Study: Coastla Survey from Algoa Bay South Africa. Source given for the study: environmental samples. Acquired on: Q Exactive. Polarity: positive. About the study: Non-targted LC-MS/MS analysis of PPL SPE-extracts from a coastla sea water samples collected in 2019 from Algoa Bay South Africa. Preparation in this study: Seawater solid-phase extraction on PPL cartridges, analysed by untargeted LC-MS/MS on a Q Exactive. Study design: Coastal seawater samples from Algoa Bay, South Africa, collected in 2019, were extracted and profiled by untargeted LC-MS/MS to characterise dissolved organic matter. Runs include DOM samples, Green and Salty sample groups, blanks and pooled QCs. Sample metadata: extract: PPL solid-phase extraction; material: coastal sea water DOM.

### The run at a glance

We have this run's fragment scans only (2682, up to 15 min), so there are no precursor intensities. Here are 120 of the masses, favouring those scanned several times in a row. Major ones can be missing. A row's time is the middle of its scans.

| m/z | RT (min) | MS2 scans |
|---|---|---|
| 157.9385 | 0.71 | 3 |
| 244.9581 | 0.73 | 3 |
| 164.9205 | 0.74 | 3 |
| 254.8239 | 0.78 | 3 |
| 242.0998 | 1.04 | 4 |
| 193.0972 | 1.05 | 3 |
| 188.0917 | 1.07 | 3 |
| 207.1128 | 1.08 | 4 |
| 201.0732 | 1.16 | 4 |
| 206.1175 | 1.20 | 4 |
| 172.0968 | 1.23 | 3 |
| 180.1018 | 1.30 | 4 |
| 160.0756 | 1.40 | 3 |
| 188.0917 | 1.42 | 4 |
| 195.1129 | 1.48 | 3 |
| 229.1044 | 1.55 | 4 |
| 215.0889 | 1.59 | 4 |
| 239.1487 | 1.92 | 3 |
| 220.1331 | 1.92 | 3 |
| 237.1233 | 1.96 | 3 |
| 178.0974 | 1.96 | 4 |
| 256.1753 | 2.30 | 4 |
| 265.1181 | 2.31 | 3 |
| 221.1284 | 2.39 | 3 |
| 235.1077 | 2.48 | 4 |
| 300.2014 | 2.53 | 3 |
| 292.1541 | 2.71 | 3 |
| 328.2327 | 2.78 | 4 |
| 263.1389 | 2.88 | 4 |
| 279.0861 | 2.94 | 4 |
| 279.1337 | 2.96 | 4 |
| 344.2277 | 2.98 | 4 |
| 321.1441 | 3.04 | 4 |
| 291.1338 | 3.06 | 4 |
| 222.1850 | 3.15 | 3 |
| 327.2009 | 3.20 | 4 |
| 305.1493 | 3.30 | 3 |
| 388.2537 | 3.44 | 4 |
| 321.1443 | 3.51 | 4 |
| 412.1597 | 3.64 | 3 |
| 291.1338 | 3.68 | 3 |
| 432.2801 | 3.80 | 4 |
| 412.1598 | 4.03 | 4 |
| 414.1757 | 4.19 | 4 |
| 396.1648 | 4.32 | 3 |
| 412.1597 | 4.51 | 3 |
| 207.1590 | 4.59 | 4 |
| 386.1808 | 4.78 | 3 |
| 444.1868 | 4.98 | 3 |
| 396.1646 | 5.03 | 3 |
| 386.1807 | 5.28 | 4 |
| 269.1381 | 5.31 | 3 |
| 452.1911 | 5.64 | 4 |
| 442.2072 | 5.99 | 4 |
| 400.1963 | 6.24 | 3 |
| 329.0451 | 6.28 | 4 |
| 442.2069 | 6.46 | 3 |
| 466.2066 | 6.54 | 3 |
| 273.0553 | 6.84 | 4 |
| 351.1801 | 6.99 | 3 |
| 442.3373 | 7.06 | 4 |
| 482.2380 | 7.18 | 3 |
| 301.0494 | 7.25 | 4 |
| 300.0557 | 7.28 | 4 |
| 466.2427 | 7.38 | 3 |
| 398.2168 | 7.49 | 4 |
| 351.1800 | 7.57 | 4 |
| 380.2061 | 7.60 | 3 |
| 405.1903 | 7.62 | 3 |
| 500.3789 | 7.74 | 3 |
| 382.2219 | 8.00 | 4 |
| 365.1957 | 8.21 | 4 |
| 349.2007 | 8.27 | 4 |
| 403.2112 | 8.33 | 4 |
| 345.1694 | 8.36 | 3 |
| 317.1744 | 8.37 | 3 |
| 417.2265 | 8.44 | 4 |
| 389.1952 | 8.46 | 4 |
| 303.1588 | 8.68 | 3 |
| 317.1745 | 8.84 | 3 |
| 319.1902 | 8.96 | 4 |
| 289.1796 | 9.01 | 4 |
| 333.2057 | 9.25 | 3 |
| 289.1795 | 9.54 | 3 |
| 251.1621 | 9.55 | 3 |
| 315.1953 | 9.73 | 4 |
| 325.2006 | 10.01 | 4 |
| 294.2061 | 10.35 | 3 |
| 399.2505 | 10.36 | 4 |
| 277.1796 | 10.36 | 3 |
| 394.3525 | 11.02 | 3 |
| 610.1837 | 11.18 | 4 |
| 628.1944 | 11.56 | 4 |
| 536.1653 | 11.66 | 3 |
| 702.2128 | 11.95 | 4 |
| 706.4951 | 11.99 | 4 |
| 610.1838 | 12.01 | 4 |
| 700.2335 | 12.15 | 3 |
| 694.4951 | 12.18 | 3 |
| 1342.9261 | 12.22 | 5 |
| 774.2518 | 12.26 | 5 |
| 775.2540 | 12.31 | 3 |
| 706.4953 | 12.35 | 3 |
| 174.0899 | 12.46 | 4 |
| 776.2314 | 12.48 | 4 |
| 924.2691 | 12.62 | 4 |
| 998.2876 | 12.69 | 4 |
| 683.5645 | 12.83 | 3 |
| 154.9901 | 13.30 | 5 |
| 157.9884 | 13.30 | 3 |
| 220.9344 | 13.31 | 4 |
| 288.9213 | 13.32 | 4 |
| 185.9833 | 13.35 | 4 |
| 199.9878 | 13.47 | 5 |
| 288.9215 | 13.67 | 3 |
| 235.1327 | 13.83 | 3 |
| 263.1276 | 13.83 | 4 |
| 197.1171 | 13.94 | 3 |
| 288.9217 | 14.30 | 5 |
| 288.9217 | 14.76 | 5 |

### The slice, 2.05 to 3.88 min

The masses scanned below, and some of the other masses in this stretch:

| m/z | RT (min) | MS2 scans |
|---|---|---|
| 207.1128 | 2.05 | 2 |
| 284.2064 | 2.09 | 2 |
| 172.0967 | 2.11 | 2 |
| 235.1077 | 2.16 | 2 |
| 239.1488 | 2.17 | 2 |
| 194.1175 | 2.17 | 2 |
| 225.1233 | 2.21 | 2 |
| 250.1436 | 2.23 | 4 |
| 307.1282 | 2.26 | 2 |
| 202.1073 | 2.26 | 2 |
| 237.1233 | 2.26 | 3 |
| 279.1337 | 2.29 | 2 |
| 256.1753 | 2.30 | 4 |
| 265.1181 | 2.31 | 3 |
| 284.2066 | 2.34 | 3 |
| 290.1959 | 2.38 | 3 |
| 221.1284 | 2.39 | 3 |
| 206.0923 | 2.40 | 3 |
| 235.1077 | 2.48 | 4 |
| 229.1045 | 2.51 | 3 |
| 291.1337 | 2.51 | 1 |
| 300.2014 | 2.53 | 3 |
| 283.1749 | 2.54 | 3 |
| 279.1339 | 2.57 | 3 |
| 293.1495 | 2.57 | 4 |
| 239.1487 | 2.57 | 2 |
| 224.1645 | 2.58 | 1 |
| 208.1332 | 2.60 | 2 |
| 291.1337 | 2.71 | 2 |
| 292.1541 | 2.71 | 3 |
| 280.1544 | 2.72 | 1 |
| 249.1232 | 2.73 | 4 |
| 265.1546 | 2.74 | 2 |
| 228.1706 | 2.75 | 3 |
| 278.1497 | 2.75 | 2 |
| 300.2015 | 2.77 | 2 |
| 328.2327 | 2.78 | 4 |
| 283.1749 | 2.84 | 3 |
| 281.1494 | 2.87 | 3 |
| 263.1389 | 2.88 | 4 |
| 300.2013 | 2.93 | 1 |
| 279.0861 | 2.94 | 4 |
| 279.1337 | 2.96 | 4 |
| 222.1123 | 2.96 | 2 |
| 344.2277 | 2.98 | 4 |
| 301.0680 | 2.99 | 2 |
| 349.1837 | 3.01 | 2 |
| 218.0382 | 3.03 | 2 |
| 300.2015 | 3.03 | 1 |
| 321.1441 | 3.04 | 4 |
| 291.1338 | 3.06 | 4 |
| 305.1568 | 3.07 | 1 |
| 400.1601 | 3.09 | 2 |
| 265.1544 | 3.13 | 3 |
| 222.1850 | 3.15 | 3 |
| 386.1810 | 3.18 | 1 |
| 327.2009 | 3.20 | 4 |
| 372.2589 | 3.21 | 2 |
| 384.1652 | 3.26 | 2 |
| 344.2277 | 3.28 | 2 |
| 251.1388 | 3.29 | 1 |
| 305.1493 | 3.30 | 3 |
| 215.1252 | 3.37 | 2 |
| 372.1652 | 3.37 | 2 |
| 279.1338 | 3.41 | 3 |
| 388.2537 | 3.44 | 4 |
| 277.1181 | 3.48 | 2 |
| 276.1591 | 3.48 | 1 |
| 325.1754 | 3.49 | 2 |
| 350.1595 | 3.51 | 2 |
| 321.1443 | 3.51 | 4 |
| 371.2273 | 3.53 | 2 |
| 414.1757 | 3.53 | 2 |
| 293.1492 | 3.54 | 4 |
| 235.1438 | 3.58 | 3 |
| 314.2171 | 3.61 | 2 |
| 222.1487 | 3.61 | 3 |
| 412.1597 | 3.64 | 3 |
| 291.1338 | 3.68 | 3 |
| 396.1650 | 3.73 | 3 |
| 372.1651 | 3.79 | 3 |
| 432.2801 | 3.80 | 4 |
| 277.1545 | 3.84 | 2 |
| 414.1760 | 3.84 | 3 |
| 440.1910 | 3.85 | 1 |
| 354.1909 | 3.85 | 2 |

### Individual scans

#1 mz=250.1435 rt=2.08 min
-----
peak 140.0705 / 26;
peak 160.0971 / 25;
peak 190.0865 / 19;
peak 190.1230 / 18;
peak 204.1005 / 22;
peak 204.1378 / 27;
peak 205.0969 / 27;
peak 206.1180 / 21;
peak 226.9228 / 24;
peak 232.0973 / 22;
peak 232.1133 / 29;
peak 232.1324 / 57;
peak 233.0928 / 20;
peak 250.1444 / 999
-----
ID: Ion formula C14H20NO3+; adduct and structure open.
Peak formulas, by exact mass: 140.0705: C7H10NO2+; 160.0971: C7H14NO3+ loss of C7H6; 190.0865: C11H12NO2+ loss of C3H8O; 190.1230: C12H16NO+ loss of C2H4O2; 204.1378: C13H18NO+ loss of CH2O2; 206.1180: C12H16NO2+ loss of C2H4O; 232.1324: C14H18NO2+ loss of H2O; 250.1444: precursor

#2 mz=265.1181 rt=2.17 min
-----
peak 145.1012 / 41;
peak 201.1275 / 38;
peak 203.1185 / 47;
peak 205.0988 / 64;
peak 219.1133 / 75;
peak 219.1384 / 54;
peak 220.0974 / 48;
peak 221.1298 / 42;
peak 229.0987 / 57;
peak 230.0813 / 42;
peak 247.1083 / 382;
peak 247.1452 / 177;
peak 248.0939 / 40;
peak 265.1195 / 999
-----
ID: Ion formula C13H17N2O4+; adduct and structure open.
Peak formulas, by exact mass: 203.1185: C12H15N2O+ loss of CH2O3; 219.1133: C12H15N2O2+ loss of CH2O2; 220.0974: C12H14NO3+ loss of CH3NO; 230.0813: C13H12NO3+ loss of H2O + NH3; 247.1083: C13H15N2O3+ loss of H2O; 265.1195: precursor

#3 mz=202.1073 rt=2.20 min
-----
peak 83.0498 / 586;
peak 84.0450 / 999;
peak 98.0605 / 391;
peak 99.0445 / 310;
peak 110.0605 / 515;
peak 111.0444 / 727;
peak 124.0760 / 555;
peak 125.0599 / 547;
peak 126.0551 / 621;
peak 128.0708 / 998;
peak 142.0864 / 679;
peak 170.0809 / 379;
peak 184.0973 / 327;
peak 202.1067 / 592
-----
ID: Ion formula C9H16NO4+; adduct and structure open.
Peak formulas, by exact mass: 83.0498: C5H7O+; 84.0450: C4H6NO+; 98.0605: C5H8NO+; 99.0445: C5H7O2+; 110.0605: C6H8NO+ loss of C3H8O3; 111.0444: C6H7O2+ loss of C3H9NO2; 124.0760: C7H10NO+ loss of C2H6O3; 125.0599: C7H9O2+ loss of C2H7NO2; 126.0551: C6H8NO2+ loss of C3H8O2; 128.0708: C6H10NO2+ loss of C3H6O2; 142.0864: C7H12NO2+ loss of C2H4O2; 170.0809: C8H12NO3+ loss of CH4O; 184.0973: C9H14NO3+ loss of H2O; 202.1067: precursor

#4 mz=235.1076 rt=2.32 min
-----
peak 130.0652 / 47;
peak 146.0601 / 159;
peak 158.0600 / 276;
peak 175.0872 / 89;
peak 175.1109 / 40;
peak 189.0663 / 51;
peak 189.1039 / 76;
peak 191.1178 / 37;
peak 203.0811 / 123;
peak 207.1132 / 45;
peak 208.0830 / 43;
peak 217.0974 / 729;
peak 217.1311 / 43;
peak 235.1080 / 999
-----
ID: Ion formula C12H15N2O3+; adduct and structure open.
Peak formulas, by exact mass: 130.0652: C9H8N+; 146.0601: C9H8NO+ loss of C3H7NO2; 158.0600: C10H8NO+ loss of C2H7NO2; 175.0872: C10H11N2O+ loss of C2H4O2; 189.0663: C10H9N2O2+ loss of C2H6O; 191.1178: C11H15N2O+ loss of CO2; 203.0811: C11H11N2O2+ loss of CH4O; 207.1132: C11H15N2O2+ loss of CO; 217.0974: C12H13N2O2+ loss of H2O; 235.1080: precursor

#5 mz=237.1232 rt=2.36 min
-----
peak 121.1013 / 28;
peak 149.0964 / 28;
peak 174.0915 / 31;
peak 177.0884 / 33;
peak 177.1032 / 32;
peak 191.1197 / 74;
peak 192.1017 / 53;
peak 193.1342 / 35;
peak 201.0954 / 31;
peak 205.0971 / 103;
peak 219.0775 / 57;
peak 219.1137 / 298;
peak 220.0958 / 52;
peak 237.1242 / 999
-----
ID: Ion formula C12H17N2O3+; adduct and structure open.
Peak formulas, by exact mass: 174.0915: C11H12NO+ loss of CH5NO2; 177.1032: C10H13N2O+ loss of C2H4O2; 192.1017: C11H14NO2+ loss of CH3NO; 193.1342: C11H17N2O+ loss of CO2; 205.0971: C11H13N2O2+ loss of CH4O; 219.1137: C12H15N2O2+ loss of H2O; 237.1242: precursor

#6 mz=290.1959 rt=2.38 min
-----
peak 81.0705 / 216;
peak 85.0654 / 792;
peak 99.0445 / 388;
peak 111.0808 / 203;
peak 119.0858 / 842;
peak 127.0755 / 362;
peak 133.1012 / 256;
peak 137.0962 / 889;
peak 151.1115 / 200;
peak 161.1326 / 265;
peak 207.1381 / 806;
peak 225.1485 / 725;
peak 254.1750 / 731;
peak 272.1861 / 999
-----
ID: Ion formula C14H28NO5+; adduct and structure open.
Peak formulas, by exact mass: 81.0705: C6H9+; 85.0654: C5H9O+; 99.0445: C5H7O2+; 111.0808: C7H11O+; 119.0858: C9H11+; 127.0755: C7H11O2+; 137.0962: C9H13O+; 151.1115: C10H15O+; 161.1326: C12H17+; 207.1381: C13H19O2+; 225.1485: C13H21O3+; 254.1750: C14H24NO3+ loss of 2 H2O; 272.1861: C14H26NO4+ loss of H2O

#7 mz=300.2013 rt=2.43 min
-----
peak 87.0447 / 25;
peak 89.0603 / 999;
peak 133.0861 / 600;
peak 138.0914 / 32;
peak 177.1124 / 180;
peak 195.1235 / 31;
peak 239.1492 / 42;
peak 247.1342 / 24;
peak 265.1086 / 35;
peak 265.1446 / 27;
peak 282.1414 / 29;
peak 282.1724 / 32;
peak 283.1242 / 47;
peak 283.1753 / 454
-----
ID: [M+NH4]+ of C12H26O7: Hexaethylene glycol, OCCOCCOCCOCCOCCOCCO. Likely class: Organooxygen compounds.
Possible structures for C12H26O7 [M+NH4]+ (probability): Hexaethylene glycol, OCCOCCOCCOCCOCCOCCO (0.93); other (0.07)
Peak formulas, by exact mass: 89.0603: C4H9O2+ (*CCOCCO); 239.1492: C10H23O6+ (*OCCOCCOCCOCCOCCO); 283.1753: C12H27O7+ loss of NH3

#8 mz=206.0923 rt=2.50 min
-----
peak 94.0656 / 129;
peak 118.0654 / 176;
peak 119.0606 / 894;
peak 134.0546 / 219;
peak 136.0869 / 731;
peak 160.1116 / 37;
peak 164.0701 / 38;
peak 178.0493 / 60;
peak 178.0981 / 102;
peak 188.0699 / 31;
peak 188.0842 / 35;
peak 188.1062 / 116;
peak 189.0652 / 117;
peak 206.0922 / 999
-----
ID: Ion formula C10H12N3O2+; adduct and structure open.
Peak formulas, by exact mass: 94.0656: C6H8N+; 118.0654: C8H8N+ loss of C2H4N2O2; 119.0606: C7H7N2+ loss of C3H5NO2; 136.0869: C7H10N3+ loss of C3H2O2; 164.0701: C9H10NO2+ loss of CH2N2; 178.0981: C9H12N3O+ loss of CO; 189.0652: C10H9N2O2+ loss of NH3; 206.0922: precursor

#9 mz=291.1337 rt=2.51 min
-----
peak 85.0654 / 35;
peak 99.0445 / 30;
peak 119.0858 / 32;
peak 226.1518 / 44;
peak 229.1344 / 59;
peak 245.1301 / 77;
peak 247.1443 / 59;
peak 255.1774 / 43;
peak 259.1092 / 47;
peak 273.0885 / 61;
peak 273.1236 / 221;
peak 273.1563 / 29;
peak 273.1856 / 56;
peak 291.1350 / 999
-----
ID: Ion formula C15H19N2O4+; adduct and structure open.
Peak formulas, by exact mass: 85.0654: C5H9O+; 99.0445: C5H7O2+; 119.0858: C9H11+; 229.1344: C14H17N2O+ loss of CH2O3; 247.1443: C14H19N2O2+ loss of CO2; 273.1236: C15H17N2O3+ loss of H2O; 291.1350: precursor

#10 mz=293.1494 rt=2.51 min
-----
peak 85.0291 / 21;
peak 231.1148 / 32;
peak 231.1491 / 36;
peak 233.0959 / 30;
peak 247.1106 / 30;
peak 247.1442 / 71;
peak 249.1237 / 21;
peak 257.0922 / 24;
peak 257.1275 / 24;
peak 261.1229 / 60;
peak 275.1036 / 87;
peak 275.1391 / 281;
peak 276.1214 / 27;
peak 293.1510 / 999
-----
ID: Ion formula C15H21N2O4+; adduct and structure open.
Peak formulas, by exact mass: 85.0291: C4H5O2+; 231.1491: C14H19N2O+ loss of CH2O3; 247.1442: C14H19N2O2+ loss of CH2O2; 249.1237: C13H17N2O3+ loss of C2H4O; 261.1229: C14H17N2O3+ loss of CH4O; 275.1391: C15H19N2O3+ loss of H2O; 293.1510: precursor

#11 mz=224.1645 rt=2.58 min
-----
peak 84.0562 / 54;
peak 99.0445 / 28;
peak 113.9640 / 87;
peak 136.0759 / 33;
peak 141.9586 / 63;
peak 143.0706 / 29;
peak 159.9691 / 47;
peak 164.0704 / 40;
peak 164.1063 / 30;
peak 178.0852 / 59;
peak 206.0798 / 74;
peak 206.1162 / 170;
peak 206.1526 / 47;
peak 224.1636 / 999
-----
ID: Ion formula probably C13H22NO2+.

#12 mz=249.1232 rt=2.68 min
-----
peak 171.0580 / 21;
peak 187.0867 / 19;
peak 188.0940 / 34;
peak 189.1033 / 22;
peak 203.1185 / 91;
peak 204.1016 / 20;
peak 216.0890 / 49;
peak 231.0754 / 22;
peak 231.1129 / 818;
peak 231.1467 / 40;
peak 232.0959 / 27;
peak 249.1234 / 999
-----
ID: Ion formula C13H17N2O3+; adduct and structure open.
Peak formulas, by exact mass: 203.1185: C12H15N2O+ loss of CH2O2; 231.1129: C13H15N2O2+ loss of H2O; 249.1234: precursor

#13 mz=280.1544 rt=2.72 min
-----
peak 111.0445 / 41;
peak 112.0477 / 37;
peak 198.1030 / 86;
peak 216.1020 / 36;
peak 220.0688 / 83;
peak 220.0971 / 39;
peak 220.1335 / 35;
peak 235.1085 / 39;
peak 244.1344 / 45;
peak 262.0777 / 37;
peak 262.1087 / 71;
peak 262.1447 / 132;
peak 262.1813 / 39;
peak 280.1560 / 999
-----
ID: Ion formula C15H22NO4+; adduct and structure open.
Peak formulas, by exact mass: 111.0445: C6H7O2+; 198.1030: C14H14O+•; 216.1020: C13H14NO2+; 220.0971: C12H14NO3+ loss of C3H8O; 220.1335: C13H18NO2+ loss of C2H4O2; 262.1447: C15H20NO3+ loss of H2O; 280.1560: precursor

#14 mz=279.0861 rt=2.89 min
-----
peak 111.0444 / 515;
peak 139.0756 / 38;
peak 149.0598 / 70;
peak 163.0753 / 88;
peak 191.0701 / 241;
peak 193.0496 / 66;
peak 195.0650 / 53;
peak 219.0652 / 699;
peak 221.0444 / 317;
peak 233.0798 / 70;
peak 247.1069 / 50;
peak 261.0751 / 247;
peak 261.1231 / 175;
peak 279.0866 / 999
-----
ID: Ion formula C14H15O6+; adduct and structure open.
Peak formulas, by exact mass: 111.0444: C6H7O2+; 139.0756: C8H11O2+; 149.0598: C9H9O2+; 163.0753: C10H11O2+; 191.0701: C11H11O3+ loss of C3H4O3; 193.0496: C10H9O4+ loss of C4H6O2; 195.0650: C10H11O4+ loss of C4H4O2; 219.0652: C12H11O4+ loss of C2H4O2; 221.0444: C11H9O5+ loss of C3H6O; 261.0751: C14H13O5+ loss of H2O; 279.0866: precursor

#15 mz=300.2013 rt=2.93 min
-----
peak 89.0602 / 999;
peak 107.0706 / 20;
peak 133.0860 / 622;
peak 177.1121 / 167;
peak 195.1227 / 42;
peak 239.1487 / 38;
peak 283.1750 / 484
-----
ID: [M+NH4]+ of C12H26O7: Hexaethylene glycol, OCCOCCOCCOCCOCCOCCO.
Possible structures for C12H26O7 [M+NH4]+ (probability): Hexaethylene glycol, OCCOCCOCCOCCOCCOCCO (0.95); other (0.05)
Peak formulas, by exact mass: 89.0602: C4H9O2+ (*CCOCCO); 195.1227: C8H19O5+ (*OCCOCCOCCOCCO); 283.1750: C12H27O7+ loss of NH3

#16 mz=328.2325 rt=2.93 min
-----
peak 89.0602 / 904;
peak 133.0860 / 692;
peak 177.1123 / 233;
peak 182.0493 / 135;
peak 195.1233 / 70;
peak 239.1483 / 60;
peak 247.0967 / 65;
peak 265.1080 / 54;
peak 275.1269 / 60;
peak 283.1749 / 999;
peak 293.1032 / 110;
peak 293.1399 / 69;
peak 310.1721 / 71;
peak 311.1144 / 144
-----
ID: C14H34NO7+; most likely C14H30O7 as [M+NH4]+. No structure assigned.
Peak formulas, by exact mass: 89.0602: C4H9O2+; 177.1123: C8H17O4+; 195.1233: C8H19O5+; 239.1483: C10H23O6+ loss of C4H11NO; 283.1749: C12H27O7+ loss of C2H7N

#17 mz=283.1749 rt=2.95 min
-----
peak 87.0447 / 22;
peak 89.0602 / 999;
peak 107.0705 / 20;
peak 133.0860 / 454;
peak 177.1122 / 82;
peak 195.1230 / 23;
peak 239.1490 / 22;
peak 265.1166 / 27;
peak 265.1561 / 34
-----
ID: Comes out with scan 15, and together they fit one molecule, C12H26O7, as [M+NH4]+ there and [M+H]+ here. [M+H]+, C12H26O7, OCCOCCOCCOCCOCCOCCO, Hexaethylene glycol [level 2] A positional isomer or stereoisomer could give the same spectrum.
Peak formulas, by exact mass: 87.0447: C4H7O2+; 89.0602: C4H9O2+ (*CCOCCO); 177.1122: C8H17O4+ (*CCOCCOCCOCCO); 195.1230: C8H19O5+ (*OCCOCCOCCOCCO); 239.1490: C10H23O6+ loss of C2H4O

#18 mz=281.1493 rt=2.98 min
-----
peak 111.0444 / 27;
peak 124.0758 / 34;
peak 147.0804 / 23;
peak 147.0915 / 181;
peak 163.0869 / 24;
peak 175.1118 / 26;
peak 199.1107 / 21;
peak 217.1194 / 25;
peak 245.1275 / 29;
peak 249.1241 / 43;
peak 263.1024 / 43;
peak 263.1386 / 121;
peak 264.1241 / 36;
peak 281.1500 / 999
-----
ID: Ion formula C14H21N2O4+; adduct and structure open.
Peak formulas, by exact mass: 111.0444: C6H7O2+; 124.0758: C7H10NO+; 147.0804: C10H11O+; 147.0915: C9H11N2+; 163.0869: C9H11N2O+; 175.1118: C12H15O+; 249.1241: C13H17N2O3+ loss of CH4O; 263.1386: C14H19N2O3+ loss of H2O; 281.1500: precursor

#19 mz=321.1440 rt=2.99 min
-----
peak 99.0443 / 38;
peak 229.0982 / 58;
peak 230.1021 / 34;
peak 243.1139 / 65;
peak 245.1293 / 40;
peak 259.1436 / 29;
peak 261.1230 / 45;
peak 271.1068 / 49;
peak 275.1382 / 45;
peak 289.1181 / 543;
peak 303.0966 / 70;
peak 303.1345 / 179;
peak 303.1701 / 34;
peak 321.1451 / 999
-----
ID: Ion formula C16H21N2O5+; adduct and structure open.
Peak formulas, by exact mass: 99.0443: C5H7O2+; 229.0982: C13H13N2O2+ loss of C3H8O3; 230.1021: C10H16NO5+ loss of C6H5N; 245.1293: C14H17N2O2+ loss of C2H4O3; 259.1436: C15H19N2O2+ loss of CH2O3; 261.1230: C14H17N2O3+ loss of C2H4O2; 271.1068: C15H15N2O3+; 275.1382: C15H19N2O3+ loss of CH2O2; 289.1181: C15H17N2O4+ loss of CH4O; 303.1345: C16H19N2O4+ loss of H2O; 321.1451: precursor

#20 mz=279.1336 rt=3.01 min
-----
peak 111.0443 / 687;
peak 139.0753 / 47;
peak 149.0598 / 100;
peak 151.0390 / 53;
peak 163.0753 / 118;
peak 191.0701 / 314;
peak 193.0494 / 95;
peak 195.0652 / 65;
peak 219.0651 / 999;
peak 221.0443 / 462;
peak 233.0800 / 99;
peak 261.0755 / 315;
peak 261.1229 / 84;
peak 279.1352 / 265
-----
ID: Ion formula C14H19N2O4+; adduct and structure open.
Peak formulas, by exact mass: 111.0443: C6H7O2+; 139.0753: C8H11O2+; 149.0598: C9H9O2+; 151.0390: C8H7O3+; 163.0753: C10H11O2+; 191.0701: C11H11O3+ loss of C3H8N2O; 193.0494: C10H9O4+ loss of C4H10N2; 195.0652: C10H11O4+ loss of C4H8N2; 219.0651: C12H11O4+ loss of C2H8N2; 233.0800: C13H13O4+ loss of CH6N2; 261.1229: C14H17N2O3+ loss of H2O; 279.1352: precursor

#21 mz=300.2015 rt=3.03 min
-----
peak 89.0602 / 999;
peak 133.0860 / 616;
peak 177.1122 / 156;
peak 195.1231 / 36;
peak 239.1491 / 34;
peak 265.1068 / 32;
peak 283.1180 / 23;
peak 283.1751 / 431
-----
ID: [M+NH4]+ of C12H26O7: Hexaethylene glycol, OCCOCCOCCOCCOCCOCCO.
Possible structures for C12H26O7 [M+NH4]+ (probability): Hexaethylene glycol, OCCOCCOCCOCCOCCOCCO (0.95); other (0.05)
Peak formulas, by exact mass: 89.0602: C4H9O2+ (*CCOCCO); 283.1751: C12H27O7+ loss of NH3

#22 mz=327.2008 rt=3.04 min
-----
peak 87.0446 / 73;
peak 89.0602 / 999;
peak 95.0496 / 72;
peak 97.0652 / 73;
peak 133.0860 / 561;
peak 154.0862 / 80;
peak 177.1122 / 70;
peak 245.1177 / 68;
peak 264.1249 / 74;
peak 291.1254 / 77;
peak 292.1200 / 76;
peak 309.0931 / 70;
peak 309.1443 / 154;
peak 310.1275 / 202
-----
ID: [M+H]+ of C14H30O8: heptaethylene glycol, OCCOCCOCCOCCOCCOCCOCCO.
Possible structures for C14H30O8 [M+H]+ (probability): heptaethylene glycol, OCCOCCOCCOCCOCCOCCOCCO (1.00); other (0.00)
Peak formulas, by exact mass: 87.0446: C4H7O2+; 89.0602: C4H9O2+ (*CCOCCO); 95.0496: C6H7O+; 97.0652: C6H9O+; 177.1122: C8H17O4+ (*CCOCCOCCOCCO)

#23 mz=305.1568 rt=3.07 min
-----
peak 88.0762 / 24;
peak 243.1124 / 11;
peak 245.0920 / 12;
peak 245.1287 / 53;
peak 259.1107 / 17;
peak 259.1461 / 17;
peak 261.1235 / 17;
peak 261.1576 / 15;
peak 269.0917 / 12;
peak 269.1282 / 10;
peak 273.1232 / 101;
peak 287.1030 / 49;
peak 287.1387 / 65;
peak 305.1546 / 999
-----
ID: Elutes with scan 21, and the two masses fit one molecule, C12H26O7, as [M+NH4]+ there and [M+Na]+ here. Going by this scan only: Small ions: 88.0762 C4H10NO+.

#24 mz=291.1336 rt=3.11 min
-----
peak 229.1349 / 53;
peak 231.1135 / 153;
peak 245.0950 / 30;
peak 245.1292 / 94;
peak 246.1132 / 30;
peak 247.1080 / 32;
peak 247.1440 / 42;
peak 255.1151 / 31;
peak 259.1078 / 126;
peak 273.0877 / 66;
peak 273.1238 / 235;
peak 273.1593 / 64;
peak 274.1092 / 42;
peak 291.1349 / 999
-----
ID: Ion formula C15H19N2O4+; adduct and structure open.
Peak formulas, by exact mass: 231.1135: C13H15N2O2+ loss of C2H4O2; 245.1292: C14H17N2O2+ loss of CH2O2; 246.1132: C14H16NO3+ loss of CH3NO; 247.1080: C13H15N2O3+ loss of C2H4O; 247.1440: C14H19N2O2+ loss of CO2; 259.1078: C14H15N2O3+ loss of CH4O; 273.1238: C15H17N2O3+ loss of H2O; 291.1349: precursor

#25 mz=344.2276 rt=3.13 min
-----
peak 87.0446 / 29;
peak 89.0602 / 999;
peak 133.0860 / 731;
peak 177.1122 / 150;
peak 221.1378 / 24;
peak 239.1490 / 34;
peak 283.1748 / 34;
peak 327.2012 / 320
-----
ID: [M+NH4]+ of C14H30O8: heptaethylene glycol, OCCOCCOCCOCCOCCOCCOCCO. Likely class: Organooxygen compounds.
Possible structures for C14H30O8 [M+NH4]+ (probability): heptaethylene glycol, OCCOCCOCCOCCOCCOCCOCCO (0.96); other (0.04)
Peak formulas, by exact mass: 89.0602: C4H9O2+ (*CCOCCO); 177.1122: C8H17O4+ (*CCOCCOCCOCCO); 327.2012: C14H31O8+ loss of NH3

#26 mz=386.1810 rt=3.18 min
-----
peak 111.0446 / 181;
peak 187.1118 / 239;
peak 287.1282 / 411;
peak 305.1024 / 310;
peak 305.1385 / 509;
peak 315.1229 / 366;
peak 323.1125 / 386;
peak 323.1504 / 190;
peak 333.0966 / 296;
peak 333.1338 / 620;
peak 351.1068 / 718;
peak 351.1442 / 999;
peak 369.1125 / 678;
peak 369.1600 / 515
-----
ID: C18H28NO8+; most likely C18H24O8 as [M+NH4]+. No structure assigned.
Peak formulas, by exact mass: 111.0446: C6H7O2+; 187.1118: C13H15O+; 287.1282: C17H19O4+; 305.1024: C16H17O6+; 305.1385: C17H21O5+; 315.1229: C18H19O5+; 323.1125: C16H19O7+; 333.1338: C18H21O6+ loss of 2 H2O + NH3; 351.1442: C18H23O7+ loss of H2O + NH3

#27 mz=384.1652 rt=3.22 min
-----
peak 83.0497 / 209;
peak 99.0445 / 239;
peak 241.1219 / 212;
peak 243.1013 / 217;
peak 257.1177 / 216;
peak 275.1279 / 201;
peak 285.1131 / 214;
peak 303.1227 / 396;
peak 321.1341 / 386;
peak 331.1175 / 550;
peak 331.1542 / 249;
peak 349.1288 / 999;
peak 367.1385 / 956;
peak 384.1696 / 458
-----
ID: Ion formula C18H26NO8+; adduct and structure open.
Peak formulas, by exact mass: 83.0497: C5H7O+; 99.0445: C5H7O2+; 241.1219: C16H17O2+; 243.1013: C15H15O3+; 257.1177: C16H17O3+; 275.1279: C16H19O4+; 285.1131: C17H17O4+; 303.1227: C17H19O5+; 321.1341: C17H21O6+ loss of CH5NO2; 331.1175: C18H19O6+ loss of 2 H2O + NH3; 349.1288: C18H21O7+ loss of H2O + NH3; 367.1385: C18H23O8+ loss of NH3; 384.1696: precursor

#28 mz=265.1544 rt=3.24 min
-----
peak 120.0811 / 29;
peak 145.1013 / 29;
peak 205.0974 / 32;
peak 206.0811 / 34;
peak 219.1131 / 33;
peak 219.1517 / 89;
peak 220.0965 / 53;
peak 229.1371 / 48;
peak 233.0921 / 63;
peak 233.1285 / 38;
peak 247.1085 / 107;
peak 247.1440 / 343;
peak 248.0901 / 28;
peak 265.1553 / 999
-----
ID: Ion formula C14H21N2O3+; adduct and structure open.
Peak formulas, by exact mass: 120.0811: C8H10N+; 205.0974: C11H13N2O2+ loss of C3H8O; 206.0811: C11H12NO3+ loss of C3H9N; 219.1131: C12H15N2O2+ loss of C2H6O; 220.0965: C12H14NO3+ loss of C2H7N; 233.1285: C13H17N2O2+ loss of CH4O; 247.1440: C14H19N2O2+ loss of H2O; 265.1553: precursor

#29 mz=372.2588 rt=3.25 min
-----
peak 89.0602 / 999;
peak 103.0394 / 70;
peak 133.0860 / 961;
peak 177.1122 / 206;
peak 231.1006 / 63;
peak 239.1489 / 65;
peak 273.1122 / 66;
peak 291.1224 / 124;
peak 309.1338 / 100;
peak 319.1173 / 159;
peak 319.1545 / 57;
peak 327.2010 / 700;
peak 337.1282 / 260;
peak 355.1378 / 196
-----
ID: C16H38NO8+; most likely C16H34O8 as [M+NH4]+. No structure assigned. Likely class: Organooxygen compounds.
Possible structures for C16H34O8 [M+NH4]+ (probability): CCOCCOCCOCCOCCOCCOCCOCCO (0.20); other (0.80)
Peak formulas, by exact mass: 89.0602: C4H9O2+; 103.0394: C4H7O3+; 177.1122: C8H17O4+; 239.1489: C10H23O6+; 327.2010: C14H31O8+ loss of C2H7N

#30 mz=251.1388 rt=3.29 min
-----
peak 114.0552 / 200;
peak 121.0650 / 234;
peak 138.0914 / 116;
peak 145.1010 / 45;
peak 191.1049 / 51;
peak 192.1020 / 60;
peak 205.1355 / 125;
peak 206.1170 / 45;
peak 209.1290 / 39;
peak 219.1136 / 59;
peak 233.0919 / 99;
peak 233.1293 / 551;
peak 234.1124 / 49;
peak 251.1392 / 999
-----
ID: Ion formula C13H19N2O3+; adduct and structure open.
Peak formulas, by exact mass: 114.0552: C5H8NO2+; 121.0650: C8H9O+; 138.0914: C8H12NO+; 192.1020: C11H14NO2+ loss of C2H5NO; 206.1170: C12H16NO2+ loss of CH3NO; 209.1290: C11H17N2O2+ loss of C2H2O; 219.1136: C12H15N2O2+ loss of CH4O; 233.1293: C13H17N2O2+ loss of H2O; 234.1124: C13H16NO3+ loss of NH3; 251.1392: precursor

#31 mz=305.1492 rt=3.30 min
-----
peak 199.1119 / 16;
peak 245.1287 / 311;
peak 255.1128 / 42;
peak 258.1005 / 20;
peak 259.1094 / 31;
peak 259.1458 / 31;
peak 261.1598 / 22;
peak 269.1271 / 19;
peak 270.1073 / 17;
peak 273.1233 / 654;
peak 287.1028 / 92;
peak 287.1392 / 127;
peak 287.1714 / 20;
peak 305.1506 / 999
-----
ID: Ion formula C16H21N2O4+; adduct and structure open.
Peak formulas, by exact mass: 245.1287: C14H17N2O2+ loss of C2H4O2; 255.1128: C15H15N2O2+; 273.1233: C15H17N2O3+ loss of CH4O; 287.1392: C16H19N2O3+ loss of H2O; 305.1506: precursor

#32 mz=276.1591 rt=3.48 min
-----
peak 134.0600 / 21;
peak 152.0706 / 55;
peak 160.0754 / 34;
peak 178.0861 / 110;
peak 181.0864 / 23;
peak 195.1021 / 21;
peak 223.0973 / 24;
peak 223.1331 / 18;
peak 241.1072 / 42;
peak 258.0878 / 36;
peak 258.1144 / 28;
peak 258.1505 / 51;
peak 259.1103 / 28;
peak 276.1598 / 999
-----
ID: Ion formula C16H22NO3+; adduct and structure open.
Peak formulas, by exact mass: 134.0600: C8H8NO+; 152.0706: C8H10NO2+; 160.0754: C10H10NO+; 178.0861: C10H12NO2+ loss of C6H10O; 181.0864: C10H13O3+ loss of C6H9N; 195.1021: C11H15O3+ loss of C5H7N; 223.1331: C13H19O3+ loss of C3H3N; 276.1598: precursor

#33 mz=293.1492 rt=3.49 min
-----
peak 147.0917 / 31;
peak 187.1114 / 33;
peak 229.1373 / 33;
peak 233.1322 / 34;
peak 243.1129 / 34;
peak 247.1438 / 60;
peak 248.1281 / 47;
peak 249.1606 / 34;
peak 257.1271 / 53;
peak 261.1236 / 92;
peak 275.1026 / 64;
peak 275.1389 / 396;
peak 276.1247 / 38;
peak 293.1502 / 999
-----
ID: Ion formula C15H21N2O4+; adduct and structure open.
Peak formulas, by exact mass: 147.0917: C9H11N2+; 187.1114: C13H15O+; 243.1129: C14H15N2O2+; 247.1438: C14H19N2O2+ loss of CH2O2; 248.1281: C14H18NO3+ loss of CH3NO; 249.1606: C14H21N2O2+ loss of CO2; 261.1236: C14H17N2O3+ loss of CH4O; 275.1389: C15H19N2O3+ loss of H2O; 293.1502: precursor

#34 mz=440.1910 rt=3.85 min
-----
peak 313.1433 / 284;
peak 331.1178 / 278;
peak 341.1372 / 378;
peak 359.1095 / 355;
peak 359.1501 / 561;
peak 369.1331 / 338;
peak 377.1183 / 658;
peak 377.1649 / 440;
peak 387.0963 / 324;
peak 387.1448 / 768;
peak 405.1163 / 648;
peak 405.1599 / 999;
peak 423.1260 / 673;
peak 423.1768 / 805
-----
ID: C21H30NO9+; most likely C21H26O9 as [M+NH4]+. No structure assigned. This scan alone may not settle the call.
Peak formulas, by exact mass: 313.1433: C19H21O4+; 331.1178: C18H19O6+; 359.1501: C20H23O6+; 369.1331: C21H21O6+; 387.1448: C21H23O7+ loss of 2 H2O + NH3

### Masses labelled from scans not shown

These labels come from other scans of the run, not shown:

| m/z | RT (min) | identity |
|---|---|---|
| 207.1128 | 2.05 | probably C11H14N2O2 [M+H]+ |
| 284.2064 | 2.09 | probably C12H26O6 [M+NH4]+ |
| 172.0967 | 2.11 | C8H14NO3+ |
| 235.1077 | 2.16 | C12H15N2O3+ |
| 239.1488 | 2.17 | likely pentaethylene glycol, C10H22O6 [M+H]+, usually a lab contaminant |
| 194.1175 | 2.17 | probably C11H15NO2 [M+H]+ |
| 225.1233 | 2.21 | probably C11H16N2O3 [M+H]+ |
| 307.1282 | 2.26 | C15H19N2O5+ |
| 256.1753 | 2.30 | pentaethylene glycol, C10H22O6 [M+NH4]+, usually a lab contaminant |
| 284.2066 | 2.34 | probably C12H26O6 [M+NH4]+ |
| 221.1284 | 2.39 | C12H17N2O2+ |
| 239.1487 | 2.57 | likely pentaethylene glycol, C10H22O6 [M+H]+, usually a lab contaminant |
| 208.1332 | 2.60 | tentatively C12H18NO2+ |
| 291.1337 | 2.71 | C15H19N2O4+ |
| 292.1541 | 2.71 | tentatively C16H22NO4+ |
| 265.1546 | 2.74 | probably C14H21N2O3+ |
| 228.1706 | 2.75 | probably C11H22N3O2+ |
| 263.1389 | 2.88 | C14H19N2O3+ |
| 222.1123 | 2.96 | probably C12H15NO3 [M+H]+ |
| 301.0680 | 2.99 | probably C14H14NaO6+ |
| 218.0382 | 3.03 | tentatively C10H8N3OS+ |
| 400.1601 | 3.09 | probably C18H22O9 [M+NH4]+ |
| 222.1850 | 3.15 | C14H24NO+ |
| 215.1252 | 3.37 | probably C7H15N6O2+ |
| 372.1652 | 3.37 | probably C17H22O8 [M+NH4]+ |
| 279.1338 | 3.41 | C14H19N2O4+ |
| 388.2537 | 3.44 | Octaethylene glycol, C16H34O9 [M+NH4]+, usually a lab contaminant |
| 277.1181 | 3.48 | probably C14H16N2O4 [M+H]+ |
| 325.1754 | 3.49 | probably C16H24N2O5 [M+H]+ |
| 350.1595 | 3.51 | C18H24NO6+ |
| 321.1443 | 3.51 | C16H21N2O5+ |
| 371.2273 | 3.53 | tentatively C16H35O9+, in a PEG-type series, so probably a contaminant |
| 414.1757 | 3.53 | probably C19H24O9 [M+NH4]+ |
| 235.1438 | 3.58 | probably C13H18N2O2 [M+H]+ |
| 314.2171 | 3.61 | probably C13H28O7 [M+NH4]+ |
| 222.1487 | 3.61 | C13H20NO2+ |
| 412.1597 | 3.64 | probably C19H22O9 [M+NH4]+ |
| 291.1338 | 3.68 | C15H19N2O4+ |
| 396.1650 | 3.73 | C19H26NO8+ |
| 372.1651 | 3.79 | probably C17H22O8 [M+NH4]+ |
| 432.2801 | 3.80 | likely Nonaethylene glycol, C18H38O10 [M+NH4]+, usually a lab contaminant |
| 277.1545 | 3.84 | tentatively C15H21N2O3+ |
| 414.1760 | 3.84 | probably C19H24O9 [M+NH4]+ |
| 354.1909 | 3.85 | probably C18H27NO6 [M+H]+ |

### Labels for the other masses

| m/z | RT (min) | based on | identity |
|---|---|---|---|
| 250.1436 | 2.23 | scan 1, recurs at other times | C14H20NO3+ (perhaps background, or a peak's tail) |
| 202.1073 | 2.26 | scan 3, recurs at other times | C9H16NO4+ (perhaps background, or a peak's tail) |
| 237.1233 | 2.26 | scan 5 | C12H17N2O3+ |
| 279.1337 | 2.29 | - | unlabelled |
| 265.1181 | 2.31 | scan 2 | C13H17N2O4+ |
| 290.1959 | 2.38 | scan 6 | C14H28NO5+ |
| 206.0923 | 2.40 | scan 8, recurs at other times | C10H12N3O2+ (perhaps background, or a peak's tail) |
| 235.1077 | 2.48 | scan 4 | C12H15N2O3+ |
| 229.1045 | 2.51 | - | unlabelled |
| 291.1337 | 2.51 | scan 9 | C15H19N2O4+ |
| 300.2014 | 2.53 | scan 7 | Hexaethylene glycol, C12H26O7 [M+NH4]+, usually a lab contaminant |
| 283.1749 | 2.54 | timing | probably [M+H]+ of the molecule that gives 300.2014 (Hexaethylene glycol), usually a lab contaminant |
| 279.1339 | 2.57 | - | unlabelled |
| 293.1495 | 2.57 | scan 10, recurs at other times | C15H21N2O4+ (perhaps background, or a peak's tail) |
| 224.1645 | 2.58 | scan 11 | tentatively C13H22NO2+ |
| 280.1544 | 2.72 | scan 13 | C15H22NO4+ |
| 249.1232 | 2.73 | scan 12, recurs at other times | C13H17N2O3+ (perhaps background, or a peak's tail) |
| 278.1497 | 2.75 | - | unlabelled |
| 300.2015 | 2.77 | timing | probably [M+NH4]+ of the molecule that gives 283.1749 (putatively Hexaethylene glycol), usually a lab contaminant |
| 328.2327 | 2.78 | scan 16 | probably C14H30O7 [M+NH4]+ |
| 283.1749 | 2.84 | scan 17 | putatively Hexaethylene glycol, C12H26O7 [M+H]+, usually a lab contaminant |
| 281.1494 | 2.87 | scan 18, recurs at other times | C14H21N2O4+ (perhaps background, or a peak's tail) |
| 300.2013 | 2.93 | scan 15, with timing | probably [M+NH4]+ of the molecule that gives 283.1749 (putatively Hexaethylene glycol), usually a lab contaminant |
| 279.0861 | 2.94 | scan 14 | C14H15O6+ |
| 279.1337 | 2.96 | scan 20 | C14H19N2O4+ |
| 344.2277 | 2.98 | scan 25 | heptaethylene glycol, C14H30O8 [M+NH4]+, usually a lab contaminant |
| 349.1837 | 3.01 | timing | probably [M+Na]+ of the molecule that gives 344.2277 (heptaethylene glycol), usually a lab contaminant |
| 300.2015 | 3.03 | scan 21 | Hexaethylene glycol, C12H26O7 [M+NH4]+, usually a lab contaminant |
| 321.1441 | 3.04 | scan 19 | C16H21N2O5+ |
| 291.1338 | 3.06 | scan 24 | C15H19N2O4+ |
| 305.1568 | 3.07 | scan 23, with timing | probably [M+Na]+ of the molecule that gives 300.2015 (Hexaethylene glycol), usually a lab contaminant |
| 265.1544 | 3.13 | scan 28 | C14H21N2O3+ |
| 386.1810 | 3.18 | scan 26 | probably C18H24O8 [M+NH4]+ |
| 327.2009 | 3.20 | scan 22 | heptaethylene glycol, C14H30O8 [M+H]+, usually a lab contaminant |
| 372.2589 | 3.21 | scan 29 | probably C16H34O8 [M+NH4]+ |
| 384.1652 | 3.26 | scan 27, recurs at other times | C18H26NO8+ (perhaps background, or a peak's tail) |
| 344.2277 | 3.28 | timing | probably [M+NH4]+ of the molecule that gives 327.2009 (heptaethylene glycol), usually a lab contaminant |
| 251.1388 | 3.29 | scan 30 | C13H19N2O3+ |
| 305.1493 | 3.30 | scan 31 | C16H21N2O4+ |
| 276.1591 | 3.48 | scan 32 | C16H22NO3+ |
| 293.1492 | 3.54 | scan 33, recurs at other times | C15H21N2O4+ (perhaps background, or a peak's tail) |
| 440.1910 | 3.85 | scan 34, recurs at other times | probably C21H26O9 [M+NH4]+ (perhaps background, or a peak's tail) |

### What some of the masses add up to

- At 2.53 min, 2 masses probably come from one molecule, Hexaethylene glycol (C12H26O7), usually a lab contaminant: 300.2014 [M+NH4]+ and 283.1749 [M+H]+.
- At 2.84 min, 3 masses probably come from one molecule, putatively Hexaethylene glycol (C12H26O7), usually a lab contaminant: 283.1749 [M+H]+, 300.2013 [M+NH4]+ and 300.2015 [M+NH4]+.
- At 2.98 min, 2 masses probably come from one molecule, heptaethylene glycol (C14H30O8), usually a lab contaminant: 344.2277 [M+NH4]+ and 349.1837 [M+Na]+.
- At 3.03 min, 2 masses probably come from one molecule, Hexaethylene glycol (C12H26O7), usually a lab contaminant: 300.2015 [M+NH4]+ and 305.1568 [M+Na]+.
- At 3.20 min, 2 masses probably come from one molecule, heptaethylene glycol (C14H30O8), usually a lab contaminant: 327.2009 [M+H]+ and 344.2277 [M+NH4]+.